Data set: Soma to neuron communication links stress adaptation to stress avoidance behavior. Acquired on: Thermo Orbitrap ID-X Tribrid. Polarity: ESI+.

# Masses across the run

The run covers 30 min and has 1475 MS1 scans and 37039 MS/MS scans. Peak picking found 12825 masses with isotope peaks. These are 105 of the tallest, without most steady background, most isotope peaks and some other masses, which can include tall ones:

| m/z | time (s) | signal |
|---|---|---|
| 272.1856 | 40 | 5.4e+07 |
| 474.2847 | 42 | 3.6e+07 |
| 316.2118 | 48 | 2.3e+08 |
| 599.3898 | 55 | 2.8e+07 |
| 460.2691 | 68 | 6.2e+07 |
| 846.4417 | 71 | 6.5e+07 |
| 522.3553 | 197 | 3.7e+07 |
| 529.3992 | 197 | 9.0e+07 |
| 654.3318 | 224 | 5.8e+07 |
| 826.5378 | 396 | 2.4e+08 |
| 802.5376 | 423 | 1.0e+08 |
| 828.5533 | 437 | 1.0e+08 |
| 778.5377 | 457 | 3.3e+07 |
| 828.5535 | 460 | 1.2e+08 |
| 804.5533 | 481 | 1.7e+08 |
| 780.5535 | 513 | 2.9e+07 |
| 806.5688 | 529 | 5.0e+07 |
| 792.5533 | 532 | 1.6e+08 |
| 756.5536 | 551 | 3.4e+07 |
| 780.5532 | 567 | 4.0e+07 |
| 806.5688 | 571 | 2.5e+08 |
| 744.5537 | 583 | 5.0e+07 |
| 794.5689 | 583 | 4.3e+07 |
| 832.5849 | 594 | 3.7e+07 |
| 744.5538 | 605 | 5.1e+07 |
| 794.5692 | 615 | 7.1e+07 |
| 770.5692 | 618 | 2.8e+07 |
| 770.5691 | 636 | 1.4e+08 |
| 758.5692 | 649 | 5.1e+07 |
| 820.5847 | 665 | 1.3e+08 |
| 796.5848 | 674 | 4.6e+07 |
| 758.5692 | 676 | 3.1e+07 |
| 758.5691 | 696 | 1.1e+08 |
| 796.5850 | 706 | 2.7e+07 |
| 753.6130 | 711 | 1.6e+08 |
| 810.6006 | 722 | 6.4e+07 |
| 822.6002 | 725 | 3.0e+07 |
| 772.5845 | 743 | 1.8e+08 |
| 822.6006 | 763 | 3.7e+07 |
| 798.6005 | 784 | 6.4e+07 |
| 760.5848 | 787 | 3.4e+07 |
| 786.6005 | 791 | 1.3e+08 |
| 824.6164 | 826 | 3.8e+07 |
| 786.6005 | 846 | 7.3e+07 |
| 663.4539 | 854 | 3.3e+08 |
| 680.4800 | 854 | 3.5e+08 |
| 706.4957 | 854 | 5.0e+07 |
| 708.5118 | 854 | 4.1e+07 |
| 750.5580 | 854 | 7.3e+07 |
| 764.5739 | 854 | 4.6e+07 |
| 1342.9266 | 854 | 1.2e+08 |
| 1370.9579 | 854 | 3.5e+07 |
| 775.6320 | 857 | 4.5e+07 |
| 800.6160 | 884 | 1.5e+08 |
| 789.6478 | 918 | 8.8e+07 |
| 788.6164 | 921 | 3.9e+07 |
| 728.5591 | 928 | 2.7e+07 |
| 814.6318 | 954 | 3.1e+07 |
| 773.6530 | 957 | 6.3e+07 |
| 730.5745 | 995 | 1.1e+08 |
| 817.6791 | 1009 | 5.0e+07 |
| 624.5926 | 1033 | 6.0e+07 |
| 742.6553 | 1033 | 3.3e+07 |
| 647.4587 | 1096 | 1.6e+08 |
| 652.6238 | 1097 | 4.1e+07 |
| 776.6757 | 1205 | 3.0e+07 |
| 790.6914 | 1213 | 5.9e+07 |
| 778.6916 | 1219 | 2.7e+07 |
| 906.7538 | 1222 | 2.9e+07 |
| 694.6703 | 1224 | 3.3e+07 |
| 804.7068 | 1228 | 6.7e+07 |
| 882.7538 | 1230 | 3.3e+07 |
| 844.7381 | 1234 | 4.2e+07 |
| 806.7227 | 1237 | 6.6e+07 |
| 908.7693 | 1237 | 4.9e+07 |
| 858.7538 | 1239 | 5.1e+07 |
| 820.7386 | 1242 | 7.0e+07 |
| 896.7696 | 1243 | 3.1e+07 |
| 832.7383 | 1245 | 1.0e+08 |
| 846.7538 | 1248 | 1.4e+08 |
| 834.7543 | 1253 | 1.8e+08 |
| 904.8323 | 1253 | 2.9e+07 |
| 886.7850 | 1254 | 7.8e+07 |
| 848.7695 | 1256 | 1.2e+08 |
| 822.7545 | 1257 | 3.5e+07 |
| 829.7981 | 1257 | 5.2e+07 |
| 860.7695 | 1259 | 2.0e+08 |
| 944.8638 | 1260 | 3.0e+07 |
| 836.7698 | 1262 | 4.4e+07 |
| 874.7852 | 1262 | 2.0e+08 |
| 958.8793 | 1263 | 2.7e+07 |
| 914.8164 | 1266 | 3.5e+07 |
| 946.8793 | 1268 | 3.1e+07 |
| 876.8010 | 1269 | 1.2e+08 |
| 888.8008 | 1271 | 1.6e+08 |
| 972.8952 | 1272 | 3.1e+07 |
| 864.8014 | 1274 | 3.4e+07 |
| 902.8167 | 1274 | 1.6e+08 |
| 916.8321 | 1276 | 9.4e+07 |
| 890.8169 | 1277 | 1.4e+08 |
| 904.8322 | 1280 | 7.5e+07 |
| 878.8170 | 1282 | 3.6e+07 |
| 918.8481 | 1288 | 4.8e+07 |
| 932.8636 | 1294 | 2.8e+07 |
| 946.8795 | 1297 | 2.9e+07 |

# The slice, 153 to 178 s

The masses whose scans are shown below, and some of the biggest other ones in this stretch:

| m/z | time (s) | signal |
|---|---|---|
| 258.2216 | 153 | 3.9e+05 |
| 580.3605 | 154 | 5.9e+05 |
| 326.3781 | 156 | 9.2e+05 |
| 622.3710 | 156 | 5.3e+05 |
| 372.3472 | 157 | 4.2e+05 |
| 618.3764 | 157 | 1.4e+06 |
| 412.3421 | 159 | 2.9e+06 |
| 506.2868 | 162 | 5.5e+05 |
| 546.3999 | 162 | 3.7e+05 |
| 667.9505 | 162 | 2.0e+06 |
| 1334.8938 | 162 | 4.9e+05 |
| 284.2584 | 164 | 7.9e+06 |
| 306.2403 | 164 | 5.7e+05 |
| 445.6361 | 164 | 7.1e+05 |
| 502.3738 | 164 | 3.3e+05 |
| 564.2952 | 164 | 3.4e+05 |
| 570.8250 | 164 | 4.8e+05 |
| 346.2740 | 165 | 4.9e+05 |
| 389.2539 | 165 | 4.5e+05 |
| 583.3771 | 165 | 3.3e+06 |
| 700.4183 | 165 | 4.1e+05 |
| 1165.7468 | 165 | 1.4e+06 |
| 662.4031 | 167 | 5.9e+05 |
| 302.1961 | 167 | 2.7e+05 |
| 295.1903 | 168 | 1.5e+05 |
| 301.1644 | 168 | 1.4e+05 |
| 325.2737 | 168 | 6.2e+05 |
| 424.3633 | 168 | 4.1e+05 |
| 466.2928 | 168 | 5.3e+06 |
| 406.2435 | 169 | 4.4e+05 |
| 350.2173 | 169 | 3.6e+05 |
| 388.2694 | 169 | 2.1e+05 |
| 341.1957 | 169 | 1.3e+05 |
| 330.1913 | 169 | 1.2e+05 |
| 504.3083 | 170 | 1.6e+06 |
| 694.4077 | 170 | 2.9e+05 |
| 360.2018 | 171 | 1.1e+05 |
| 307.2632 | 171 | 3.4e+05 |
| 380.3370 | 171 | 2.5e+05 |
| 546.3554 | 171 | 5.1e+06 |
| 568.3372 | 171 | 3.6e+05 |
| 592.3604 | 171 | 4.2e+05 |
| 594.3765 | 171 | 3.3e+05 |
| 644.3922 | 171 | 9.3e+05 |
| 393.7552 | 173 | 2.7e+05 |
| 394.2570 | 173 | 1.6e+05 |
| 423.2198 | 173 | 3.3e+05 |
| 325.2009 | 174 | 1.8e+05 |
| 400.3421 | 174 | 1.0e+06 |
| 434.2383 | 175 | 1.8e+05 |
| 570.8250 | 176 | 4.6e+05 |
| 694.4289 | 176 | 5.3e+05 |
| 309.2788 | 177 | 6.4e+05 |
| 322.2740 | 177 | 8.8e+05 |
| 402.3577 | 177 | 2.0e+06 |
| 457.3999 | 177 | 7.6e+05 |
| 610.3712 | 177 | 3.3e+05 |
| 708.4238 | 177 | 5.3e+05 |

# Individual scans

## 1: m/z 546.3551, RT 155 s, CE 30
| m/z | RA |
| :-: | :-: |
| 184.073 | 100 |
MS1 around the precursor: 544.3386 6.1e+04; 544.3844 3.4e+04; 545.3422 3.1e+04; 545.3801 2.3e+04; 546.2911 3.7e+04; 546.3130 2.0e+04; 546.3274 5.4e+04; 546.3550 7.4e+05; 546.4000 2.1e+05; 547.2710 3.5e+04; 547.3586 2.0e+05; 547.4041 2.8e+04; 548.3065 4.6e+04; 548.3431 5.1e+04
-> Ion formula C28H53NO7P+; adduct and structure open. Estimated probability 0.99. Likely class: Glycerophospholipids.

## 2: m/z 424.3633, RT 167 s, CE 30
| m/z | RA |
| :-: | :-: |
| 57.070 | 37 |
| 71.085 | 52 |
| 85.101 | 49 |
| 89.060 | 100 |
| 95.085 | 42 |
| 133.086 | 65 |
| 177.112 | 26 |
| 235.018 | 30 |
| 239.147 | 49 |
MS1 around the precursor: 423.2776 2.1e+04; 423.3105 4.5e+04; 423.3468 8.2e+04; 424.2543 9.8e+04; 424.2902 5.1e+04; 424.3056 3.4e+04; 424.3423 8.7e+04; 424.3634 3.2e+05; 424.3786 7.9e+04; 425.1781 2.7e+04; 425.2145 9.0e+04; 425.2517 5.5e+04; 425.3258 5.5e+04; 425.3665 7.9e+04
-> Likely Laureth-5, CCCCCCCCCCCCOCCOCCOCCOCCOCCO or a close isomer (C22H46O6, [M+NH4]+). Estimated probability 0.70. Likely class: Organooxygen compounds. The spectrum may be mixed.

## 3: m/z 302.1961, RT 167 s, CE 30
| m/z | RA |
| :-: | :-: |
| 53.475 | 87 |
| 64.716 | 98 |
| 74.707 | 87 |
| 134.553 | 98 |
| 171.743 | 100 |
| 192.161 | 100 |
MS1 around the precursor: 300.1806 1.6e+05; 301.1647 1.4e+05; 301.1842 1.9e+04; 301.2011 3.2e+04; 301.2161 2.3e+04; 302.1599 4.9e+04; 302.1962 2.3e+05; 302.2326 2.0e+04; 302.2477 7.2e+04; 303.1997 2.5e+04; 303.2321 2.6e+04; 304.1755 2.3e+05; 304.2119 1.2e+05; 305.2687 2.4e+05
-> Ion formula probably C15H28NO5+. A better scan would help confirm this. Some main peaks are unassigned, so the spectrum may be mixed.

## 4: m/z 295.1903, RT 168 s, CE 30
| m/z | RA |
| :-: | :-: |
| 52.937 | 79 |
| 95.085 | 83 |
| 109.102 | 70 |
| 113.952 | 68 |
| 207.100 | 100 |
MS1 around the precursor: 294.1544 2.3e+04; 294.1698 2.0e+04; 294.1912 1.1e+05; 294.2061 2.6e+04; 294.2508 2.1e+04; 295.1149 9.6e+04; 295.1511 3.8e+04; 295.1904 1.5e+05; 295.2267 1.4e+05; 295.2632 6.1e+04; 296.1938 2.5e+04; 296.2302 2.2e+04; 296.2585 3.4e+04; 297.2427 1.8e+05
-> Assigned ions: 109.102 C8H13+, 95.085 C7H11+. Ion formula probably C17H27O4+. The spectrum may be mixed.

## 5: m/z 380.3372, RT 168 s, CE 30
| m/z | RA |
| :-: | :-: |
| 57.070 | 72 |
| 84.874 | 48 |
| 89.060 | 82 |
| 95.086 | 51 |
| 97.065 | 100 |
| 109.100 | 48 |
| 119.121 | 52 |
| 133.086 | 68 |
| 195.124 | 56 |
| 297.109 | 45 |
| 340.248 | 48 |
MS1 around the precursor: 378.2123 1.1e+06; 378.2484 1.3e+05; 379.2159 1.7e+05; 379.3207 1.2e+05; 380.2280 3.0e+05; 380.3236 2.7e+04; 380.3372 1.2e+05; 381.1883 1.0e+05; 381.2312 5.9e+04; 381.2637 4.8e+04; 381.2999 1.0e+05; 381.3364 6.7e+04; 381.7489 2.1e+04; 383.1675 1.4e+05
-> Fragment formulas: 109.100 C8H13+, 97.065 C6H9O+, 95.086 C7H11+, 57.070 C4H9+. Likely 3,6,9,12-Tetraoxatetracosan-1-ol, CCCCCCCCCCCCOCCOCCOCCOCCO or a close isomer (C20H42O5, [M+NH4]+). Estimated probability 0.71. The spectrum may be mixed.

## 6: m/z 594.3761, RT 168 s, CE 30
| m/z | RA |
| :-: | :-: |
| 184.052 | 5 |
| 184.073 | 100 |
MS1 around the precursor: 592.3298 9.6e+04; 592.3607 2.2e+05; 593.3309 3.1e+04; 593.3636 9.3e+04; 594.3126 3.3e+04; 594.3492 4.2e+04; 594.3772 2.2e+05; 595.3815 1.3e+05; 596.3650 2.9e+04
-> Probably PC 21:1;O, C29H56NO9P, as [M+H]+. Estimated probability 0.71.

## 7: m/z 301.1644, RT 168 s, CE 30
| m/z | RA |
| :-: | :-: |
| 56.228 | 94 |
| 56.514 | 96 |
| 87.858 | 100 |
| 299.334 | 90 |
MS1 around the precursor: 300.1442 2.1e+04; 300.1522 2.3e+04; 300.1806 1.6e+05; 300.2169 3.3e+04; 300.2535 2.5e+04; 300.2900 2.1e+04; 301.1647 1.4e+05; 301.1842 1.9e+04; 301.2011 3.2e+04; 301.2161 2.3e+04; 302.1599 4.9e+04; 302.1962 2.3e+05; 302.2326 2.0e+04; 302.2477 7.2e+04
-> Ion formula probably C15H25O6+. Another ion of the same compound would help confirm this. Some main peaks are unassigned, so the spectrum may be mixed.

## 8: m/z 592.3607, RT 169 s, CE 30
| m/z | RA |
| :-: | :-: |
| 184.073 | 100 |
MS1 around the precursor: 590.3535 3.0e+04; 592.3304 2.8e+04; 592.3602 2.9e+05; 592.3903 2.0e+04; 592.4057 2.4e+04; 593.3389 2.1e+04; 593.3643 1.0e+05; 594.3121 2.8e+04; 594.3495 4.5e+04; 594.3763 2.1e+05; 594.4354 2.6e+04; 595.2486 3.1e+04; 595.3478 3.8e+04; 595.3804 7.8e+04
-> Ion formula probably C29H55NO9P+. A better scan would help confirm this. Estimated probability 0.70.

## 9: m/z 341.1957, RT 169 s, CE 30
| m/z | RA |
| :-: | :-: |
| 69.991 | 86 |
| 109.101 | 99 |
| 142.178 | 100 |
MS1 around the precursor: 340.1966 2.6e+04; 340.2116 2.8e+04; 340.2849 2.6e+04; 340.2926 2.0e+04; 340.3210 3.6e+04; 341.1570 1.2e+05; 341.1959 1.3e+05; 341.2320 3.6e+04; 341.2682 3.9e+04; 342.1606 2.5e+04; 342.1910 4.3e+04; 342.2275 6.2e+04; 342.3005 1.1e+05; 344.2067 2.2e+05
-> Ion formula probably C18H29O6+. A better scan would help confirm this. The spectrum may be mixed.

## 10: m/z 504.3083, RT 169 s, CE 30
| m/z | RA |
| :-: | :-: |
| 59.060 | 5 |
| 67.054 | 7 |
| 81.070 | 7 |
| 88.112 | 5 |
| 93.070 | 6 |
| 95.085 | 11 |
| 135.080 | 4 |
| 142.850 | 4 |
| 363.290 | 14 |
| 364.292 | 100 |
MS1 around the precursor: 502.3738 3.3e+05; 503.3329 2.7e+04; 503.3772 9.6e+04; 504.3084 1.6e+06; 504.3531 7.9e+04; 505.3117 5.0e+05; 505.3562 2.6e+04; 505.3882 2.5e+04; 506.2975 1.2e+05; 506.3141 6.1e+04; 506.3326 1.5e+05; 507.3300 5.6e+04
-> Precursor loses C2H8NO4P to 363.290. Ion formula C25H47NO7P+; adduct and structure open. A better scan would help confirm this.

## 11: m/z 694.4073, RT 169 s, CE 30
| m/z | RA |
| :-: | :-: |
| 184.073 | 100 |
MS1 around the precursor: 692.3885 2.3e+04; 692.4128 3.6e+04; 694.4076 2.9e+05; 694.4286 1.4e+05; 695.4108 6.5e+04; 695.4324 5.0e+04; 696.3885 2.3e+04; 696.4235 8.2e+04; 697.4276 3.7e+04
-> Ranked ion formulas (unconfirmed): C37H61NO9P+ 0.67. Top candidate: [M+H]+ of C37H60NO9P. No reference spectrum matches.

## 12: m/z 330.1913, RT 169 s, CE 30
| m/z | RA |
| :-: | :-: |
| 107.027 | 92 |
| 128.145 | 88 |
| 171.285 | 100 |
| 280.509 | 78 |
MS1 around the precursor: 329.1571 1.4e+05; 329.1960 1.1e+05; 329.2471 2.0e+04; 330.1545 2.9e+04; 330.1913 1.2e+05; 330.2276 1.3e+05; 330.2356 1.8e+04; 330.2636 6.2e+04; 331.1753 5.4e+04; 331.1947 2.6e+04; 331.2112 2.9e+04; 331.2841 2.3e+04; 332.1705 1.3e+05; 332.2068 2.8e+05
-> Ion formula probably C16H28NO6+. A better scan would help confirm this. Some main peaks are unassigned, so the spectrum may be mixed. The spectrum may be mixed.

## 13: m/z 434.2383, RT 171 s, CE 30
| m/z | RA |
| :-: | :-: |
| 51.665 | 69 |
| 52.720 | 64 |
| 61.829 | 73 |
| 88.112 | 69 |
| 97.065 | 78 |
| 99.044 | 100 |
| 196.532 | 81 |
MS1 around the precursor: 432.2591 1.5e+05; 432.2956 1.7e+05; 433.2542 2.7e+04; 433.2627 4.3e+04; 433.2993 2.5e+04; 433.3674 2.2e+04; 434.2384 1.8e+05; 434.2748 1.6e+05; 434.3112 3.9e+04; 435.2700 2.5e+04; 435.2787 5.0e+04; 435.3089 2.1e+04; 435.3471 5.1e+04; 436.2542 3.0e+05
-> Assigned product ions: 99.044 C5H7O2+, 97.065 C6H9O+, 88.112 C5H14N+. Ion formula probably C20H36NO9+. Some main peaks are unassigned, so the spectrum may be mixed. The spectrum may be mixed.

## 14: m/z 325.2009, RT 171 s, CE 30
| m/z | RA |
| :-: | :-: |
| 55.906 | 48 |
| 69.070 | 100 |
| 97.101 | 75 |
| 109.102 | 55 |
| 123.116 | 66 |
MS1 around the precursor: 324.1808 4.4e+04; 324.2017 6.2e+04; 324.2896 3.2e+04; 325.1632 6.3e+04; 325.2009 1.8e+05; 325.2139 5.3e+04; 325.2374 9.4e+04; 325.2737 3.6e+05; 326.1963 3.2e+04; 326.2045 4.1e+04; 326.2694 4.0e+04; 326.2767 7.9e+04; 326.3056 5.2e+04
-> Ion formula C18H29O5+; adduct and structure open. A better scan would help confirm this. Estimated probability 0.97. The spectrum may be mixed.

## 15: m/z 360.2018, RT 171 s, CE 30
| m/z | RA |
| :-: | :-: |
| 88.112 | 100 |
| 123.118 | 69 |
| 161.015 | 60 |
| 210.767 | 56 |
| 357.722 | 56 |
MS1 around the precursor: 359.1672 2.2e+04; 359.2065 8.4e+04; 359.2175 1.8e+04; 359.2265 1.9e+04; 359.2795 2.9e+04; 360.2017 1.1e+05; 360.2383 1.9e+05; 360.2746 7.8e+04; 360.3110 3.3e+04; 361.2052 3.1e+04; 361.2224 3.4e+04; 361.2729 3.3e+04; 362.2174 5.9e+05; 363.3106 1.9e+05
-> Ion formula probably C17H30NO7+. A better scan would help confirm this. Some main peaks are unassigned, so the spectrum may be mixed. The spectrum may be mixed.

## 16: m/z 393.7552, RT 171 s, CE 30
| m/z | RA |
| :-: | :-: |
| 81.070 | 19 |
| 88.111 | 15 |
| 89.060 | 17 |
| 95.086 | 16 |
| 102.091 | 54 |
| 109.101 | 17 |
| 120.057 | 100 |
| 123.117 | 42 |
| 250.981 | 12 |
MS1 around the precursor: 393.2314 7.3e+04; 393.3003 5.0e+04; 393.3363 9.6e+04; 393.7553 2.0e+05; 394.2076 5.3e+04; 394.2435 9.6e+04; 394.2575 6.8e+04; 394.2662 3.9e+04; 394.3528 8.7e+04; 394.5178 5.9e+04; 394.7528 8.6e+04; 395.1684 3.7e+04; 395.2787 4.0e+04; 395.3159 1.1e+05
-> By mass alone: 109.101 C8H13+, 102.091 C5H12NO+, 95.086 C7H11+, 89.060 C4H9O2+, 81.070 C6H9+. Often a marker: 89.060 (polyethylene glycol unit); isomers are possible. Formula: undetermined. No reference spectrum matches. The spectrum may be mixed.

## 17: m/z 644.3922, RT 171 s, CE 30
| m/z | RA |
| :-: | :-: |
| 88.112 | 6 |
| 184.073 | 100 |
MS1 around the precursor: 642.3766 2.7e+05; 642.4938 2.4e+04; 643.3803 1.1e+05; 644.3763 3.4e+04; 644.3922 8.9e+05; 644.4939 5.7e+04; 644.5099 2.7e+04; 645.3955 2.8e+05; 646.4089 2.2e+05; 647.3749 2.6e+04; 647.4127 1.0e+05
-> Tentatively the lipid PS 27:2 (C33H60NO10P, [M+H-H2O]+). Another ion of the same compound would help confirm this. Estimated probability 0.51.

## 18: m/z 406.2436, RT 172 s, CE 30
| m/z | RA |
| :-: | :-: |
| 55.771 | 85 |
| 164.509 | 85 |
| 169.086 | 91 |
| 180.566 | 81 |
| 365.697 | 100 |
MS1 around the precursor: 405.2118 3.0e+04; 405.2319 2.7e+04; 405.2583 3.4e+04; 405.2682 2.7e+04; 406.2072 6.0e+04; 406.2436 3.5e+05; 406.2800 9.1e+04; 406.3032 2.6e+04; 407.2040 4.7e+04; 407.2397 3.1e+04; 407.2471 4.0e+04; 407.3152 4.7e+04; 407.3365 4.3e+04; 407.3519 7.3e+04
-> Ion formula probably C19H36NO8+. A better scan would help confirm this. Some main peaks are unassigned, so the spectrum may be mixed.

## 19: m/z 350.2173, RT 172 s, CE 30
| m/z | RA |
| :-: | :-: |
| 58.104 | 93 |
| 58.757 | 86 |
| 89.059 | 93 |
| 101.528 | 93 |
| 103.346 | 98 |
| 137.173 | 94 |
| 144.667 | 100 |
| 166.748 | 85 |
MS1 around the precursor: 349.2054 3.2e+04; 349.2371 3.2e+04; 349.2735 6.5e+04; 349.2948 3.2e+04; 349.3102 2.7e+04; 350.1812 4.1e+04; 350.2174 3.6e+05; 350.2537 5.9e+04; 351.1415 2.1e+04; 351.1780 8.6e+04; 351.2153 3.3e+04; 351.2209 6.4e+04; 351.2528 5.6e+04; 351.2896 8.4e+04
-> Ion formula probably C16H32NO7+. A better scan would help confirm this. Some main peaks are unassigned, so the spectrum may be mixed.

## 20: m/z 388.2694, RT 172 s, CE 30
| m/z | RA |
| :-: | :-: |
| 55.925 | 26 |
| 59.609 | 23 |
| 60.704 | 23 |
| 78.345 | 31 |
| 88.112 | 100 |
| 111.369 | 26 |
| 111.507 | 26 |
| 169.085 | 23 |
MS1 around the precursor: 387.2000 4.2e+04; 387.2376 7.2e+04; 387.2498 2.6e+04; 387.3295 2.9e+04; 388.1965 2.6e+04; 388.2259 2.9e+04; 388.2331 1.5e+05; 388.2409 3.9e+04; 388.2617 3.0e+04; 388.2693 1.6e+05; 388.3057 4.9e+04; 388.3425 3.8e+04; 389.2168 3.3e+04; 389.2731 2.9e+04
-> Fragment formulas: 169.085 C9H13O3+, 88.112 C5H14N+. Ion formula probably C20H38NO6+. Some main peaks are unassigned, so the spectrum may be mixed. The spectrum may be mixed.

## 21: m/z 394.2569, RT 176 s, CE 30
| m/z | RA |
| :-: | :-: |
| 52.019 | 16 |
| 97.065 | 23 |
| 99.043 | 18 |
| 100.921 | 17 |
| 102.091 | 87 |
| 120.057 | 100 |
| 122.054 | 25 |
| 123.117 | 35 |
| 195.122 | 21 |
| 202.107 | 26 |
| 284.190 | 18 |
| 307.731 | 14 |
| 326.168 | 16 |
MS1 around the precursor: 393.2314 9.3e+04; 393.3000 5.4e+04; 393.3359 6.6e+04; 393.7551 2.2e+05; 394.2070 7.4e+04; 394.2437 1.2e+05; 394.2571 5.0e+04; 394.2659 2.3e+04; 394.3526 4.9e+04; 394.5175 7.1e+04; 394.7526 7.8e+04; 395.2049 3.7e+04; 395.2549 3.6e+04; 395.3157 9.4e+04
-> Ion formula probably C20H37NNaO5+. Another ion of the same compound would help confirm this. Estimated probability 0.81. The spectrum may be mixed.

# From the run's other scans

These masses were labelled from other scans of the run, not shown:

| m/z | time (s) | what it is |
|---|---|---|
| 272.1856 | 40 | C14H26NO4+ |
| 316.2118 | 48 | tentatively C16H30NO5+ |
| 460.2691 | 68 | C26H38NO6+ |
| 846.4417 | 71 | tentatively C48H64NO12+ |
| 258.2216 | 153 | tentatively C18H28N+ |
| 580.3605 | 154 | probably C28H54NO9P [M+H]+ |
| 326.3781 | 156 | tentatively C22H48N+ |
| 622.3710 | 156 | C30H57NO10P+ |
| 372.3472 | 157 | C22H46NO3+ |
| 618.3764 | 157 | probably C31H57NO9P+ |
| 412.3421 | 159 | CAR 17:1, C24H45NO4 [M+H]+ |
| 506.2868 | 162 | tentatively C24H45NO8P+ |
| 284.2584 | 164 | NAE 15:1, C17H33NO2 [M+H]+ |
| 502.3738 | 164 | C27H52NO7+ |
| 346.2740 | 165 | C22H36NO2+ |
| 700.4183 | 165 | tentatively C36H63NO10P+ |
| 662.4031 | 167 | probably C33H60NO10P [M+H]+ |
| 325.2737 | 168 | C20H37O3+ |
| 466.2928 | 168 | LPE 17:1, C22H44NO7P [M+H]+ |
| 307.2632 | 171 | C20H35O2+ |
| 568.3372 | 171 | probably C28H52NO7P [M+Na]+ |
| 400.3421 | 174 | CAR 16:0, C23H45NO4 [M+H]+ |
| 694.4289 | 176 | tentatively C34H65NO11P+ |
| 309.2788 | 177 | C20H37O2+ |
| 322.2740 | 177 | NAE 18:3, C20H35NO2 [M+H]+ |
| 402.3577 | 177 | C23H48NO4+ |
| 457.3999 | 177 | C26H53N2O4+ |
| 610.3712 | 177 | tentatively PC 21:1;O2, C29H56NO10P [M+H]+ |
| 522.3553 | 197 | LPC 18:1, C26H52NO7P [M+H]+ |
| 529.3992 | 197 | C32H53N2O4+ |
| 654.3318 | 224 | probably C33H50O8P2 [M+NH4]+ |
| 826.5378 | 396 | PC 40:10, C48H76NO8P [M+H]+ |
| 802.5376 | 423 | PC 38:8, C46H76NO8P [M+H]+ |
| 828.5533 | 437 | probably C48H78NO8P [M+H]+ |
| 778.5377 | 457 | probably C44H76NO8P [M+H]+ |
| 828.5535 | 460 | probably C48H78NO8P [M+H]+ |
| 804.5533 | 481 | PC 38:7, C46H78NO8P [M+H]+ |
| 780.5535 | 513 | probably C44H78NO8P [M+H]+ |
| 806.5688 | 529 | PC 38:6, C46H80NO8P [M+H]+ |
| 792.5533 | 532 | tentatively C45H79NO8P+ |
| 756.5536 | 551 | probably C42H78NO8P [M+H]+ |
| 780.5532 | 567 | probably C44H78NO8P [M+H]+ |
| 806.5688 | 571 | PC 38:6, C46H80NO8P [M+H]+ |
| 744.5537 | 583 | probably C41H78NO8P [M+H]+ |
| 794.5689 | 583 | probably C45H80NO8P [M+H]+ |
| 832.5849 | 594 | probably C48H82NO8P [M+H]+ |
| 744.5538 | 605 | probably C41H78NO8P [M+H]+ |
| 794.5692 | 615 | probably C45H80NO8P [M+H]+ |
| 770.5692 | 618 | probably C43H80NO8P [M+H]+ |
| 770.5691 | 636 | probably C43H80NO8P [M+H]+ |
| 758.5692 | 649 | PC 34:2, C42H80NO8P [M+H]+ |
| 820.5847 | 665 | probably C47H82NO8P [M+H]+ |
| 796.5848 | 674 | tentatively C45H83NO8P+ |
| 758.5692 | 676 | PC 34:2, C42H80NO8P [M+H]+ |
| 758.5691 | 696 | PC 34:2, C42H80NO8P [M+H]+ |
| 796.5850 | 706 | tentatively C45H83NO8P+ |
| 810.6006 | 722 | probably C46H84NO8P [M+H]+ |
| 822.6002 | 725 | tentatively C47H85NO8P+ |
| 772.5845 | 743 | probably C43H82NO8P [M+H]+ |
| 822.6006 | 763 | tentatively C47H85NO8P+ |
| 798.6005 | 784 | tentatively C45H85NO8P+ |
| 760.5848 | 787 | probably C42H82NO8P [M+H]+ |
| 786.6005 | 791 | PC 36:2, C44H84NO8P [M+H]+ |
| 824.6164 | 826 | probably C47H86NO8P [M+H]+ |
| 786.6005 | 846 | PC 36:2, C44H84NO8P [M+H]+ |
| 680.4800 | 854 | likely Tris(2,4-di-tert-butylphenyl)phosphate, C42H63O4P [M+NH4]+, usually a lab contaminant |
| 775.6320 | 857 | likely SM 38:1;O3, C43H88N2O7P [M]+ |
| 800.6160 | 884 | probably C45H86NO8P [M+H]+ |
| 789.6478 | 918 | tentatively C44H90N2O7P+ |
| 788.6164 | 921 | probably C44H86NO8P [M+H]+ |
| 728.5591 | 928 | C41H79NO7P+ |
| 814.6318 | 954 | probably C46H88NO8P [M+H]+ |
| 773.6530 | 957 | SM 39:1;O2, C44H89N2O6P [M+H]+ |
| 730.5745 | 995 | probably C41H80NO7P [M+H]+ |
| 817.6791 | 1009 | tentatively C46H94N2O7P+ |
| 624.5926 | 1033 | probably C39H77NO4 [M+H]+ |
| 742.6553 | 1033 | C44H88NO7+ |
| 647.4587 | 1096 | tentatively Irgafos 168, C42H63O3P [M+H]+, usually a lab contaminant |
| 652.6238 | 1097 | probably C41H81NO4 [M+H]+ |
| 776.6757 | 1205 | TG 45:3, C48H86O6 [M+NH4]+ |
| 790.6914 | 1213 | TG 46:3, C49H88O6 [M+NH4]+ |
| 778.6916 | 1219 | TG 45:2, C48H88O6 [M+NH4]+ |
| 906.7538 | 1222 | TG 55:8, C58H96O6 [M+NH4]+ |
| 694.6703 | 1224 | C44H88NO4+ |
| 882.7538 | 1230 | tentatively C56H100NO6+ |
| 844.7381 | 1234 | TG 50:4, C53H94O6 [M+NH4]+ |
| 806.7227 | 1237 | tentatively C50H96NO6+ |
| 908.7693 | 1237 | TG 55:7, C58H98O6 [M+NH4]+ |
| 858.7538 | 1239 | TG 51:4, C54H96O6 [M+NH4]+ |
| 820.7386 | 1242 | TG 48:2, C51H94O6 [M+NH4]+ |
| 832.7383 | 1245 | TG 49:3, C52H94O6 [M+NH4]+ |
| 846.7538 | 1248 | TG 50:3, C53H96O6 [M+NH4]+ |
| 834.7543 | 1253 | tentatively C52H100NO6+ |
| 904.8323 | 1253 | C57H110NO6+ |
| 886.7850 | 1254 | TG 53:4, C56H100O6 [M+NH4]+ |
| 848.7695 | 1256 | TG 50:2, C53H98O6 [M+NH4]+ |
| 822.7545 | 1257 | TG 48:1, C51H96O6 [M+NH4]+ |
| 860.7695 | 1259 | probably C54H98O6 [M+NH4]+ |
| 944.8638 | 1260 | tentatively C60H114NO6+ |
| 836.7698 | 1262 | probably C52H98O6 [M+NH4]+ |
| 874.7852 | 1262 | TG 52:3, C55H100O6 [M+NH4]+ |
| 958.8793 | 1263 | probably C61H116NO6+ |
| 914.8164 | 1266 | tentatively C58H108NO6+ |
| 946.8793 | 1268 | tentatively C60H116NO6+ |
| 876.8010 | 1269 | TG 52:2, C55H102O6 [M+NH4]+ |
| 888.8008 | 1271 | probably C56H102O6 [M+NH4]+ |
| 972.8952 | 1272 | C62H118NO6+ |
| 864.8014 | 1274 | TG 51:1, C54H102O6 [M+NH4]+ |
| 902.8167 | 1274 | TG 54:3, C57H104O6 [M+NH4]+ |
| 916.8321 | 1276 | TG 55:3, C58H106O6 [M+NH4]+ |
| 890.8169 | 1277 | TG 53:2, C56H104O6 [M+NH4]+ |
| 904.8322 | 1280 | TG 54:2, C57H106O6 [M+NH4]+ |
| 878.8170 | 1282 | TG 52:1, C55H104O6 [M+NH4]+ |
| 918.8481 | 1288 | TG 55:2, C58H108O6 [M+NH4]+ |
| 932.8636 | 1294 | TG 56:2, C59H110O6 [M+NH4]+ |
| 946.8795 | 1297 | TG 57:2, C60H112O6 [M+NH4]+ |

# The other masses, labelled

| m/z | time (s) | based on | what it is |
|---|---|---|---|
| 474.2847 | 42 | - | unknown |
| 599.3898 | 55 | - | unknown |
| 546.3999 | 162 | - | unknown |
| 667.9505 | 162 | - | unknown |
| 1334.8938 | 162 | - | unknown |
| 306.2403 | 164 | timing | probably [M+Na]+ of the molecule that gives 284.2584 (NAE 15:1) |
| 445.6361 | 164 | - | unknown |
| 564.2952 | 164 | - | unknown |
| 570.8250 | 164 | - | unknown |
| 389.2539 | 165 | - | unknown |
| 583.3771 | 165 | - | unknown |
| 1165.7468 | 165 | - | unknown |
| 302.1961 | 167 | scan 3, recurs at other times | tentatively C15H28NO5+ (the spectrum may be mixed) (perhaps background, or a peak's tail) |
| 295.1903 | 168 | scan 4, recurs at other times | tentatively C17H27O4+ (the spectrum may be mixed) (perhaps background, or a peak's tail) |
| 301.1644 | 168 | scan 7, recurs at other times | tentatively C15H25O6+ (the spectrum may be mixed) (perhaps background, or a peak's tail) |
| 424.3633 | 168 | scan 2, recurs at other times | likely Laureth-5 or an isomer, C22H46O6 [M+NH4]+ (the spectrum may be mixed), usually a lab contaminant (perhaps background, or a peak's tail) |
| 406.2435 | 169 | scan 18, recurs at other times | tentatively C19H36NO8+ (the spectrum may be mixed) (perhaps background, or a peak's tail) |
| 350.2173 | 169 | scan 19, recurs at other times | tentatively C16H32NO7+ (the spectrum may be mixed) (perhaps background, or a peak's tail) |
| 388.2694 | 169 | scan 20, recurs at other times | tentatively C20H38NO6+ (the spectrum may be mixed) (perhaps background, or a peak's tail) |
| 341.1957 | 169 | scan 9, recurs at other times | tentatively C18H29O6+ (the spectrum may be mixed) (perhaps background, or a peak's tail) |
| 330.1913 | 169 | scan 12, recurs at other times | tentatively C16H28NO6+ (the spectrum may be mixed) (perhaps background, or a peak's tail) |
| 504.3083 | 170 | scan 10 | probably C25H47NO7P+ |
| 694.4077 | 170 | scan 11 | unknown |
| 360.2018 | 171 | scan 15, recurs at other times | tentatively C17H30NO7+ (the spectrum may be mixed) (perhaps background, or a peak's tail) |
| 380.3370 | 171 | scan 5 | likely 3,6,9,12-Tetraoxatetracosan-1-ol or an isomer, C20H42O5 [M+NH4]+ (the spectrum may be mixed), usually a lab contaminant |
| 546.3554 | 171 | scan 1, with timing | probably [M+H]+ of the molecule that gives 568.3372 (C28H52NO7P) |
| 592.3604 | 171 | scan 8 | tentatively C29H55NO9P+ |
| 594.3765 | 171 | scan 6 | likely PC 21:1;O, C29H56NO9P [M+H]+ |
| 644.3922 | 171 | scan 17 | tentatively PS 27:2, C33H60NO10P [M+H-H2O]+ |
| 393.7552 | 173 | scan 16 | unknown |
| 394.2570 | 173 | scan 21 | tentatively C20H37NNaO5+ (the spectrum may be mixed) |
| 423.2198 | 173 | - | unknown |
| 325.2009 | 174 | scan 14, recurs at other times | probably C18H29O5+ (the spectrum may be mixed) (perhaps background, or a peak's tail) |
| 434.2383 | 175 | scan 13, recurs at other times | tentatively C20H36NO9+ (the spectrum may be mixed) (perhaps background, or a peak's tail) |
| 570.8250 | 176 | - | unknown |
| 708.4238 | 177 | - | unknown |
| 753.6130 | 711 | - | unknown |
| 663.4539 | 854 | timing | probably [M+H]+ of the molecule that gives 680.4800 (likely Tris(2,4-di-tert-butylphenyl)phosphate), usually a lab contaminant |
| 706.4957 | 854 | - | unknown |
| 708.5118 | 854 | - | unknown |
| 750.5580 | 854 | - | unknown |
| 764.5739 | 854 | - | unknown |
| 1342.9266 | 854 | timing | probably [2M+NH4]+ of the molecule that gives 680.4800 (likely Tris(2,4-di-tert-butylphenyl)phosphate), usually a lab contaminant |
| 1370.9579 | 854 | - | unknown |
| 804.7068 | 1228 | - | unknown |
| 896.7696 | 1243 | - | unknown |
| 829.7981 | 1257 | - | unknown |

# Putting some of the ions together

- At 164 s, 2 masses probably come from one molecule, NAE 15:1 (C17H33NO2): 284.2584 [M+H]+ and 306.2403 [M+Na]+.
- At 171 s, 2 masses probably come from one molecule, C28H52NO7P: 568.3372 [M+Na]+ and 546.3554 [M+H]+.
- At 854 s, 3 masses probably come from one molecule, likely Tris(2,4-di-tert-butylphenyl)phosphate (C42H63O4P), usually a lab contaminant: 680.4800 [M+NH4]+, 663.4539 [M+H]+ and 1342.9266 [2M+NH4]+.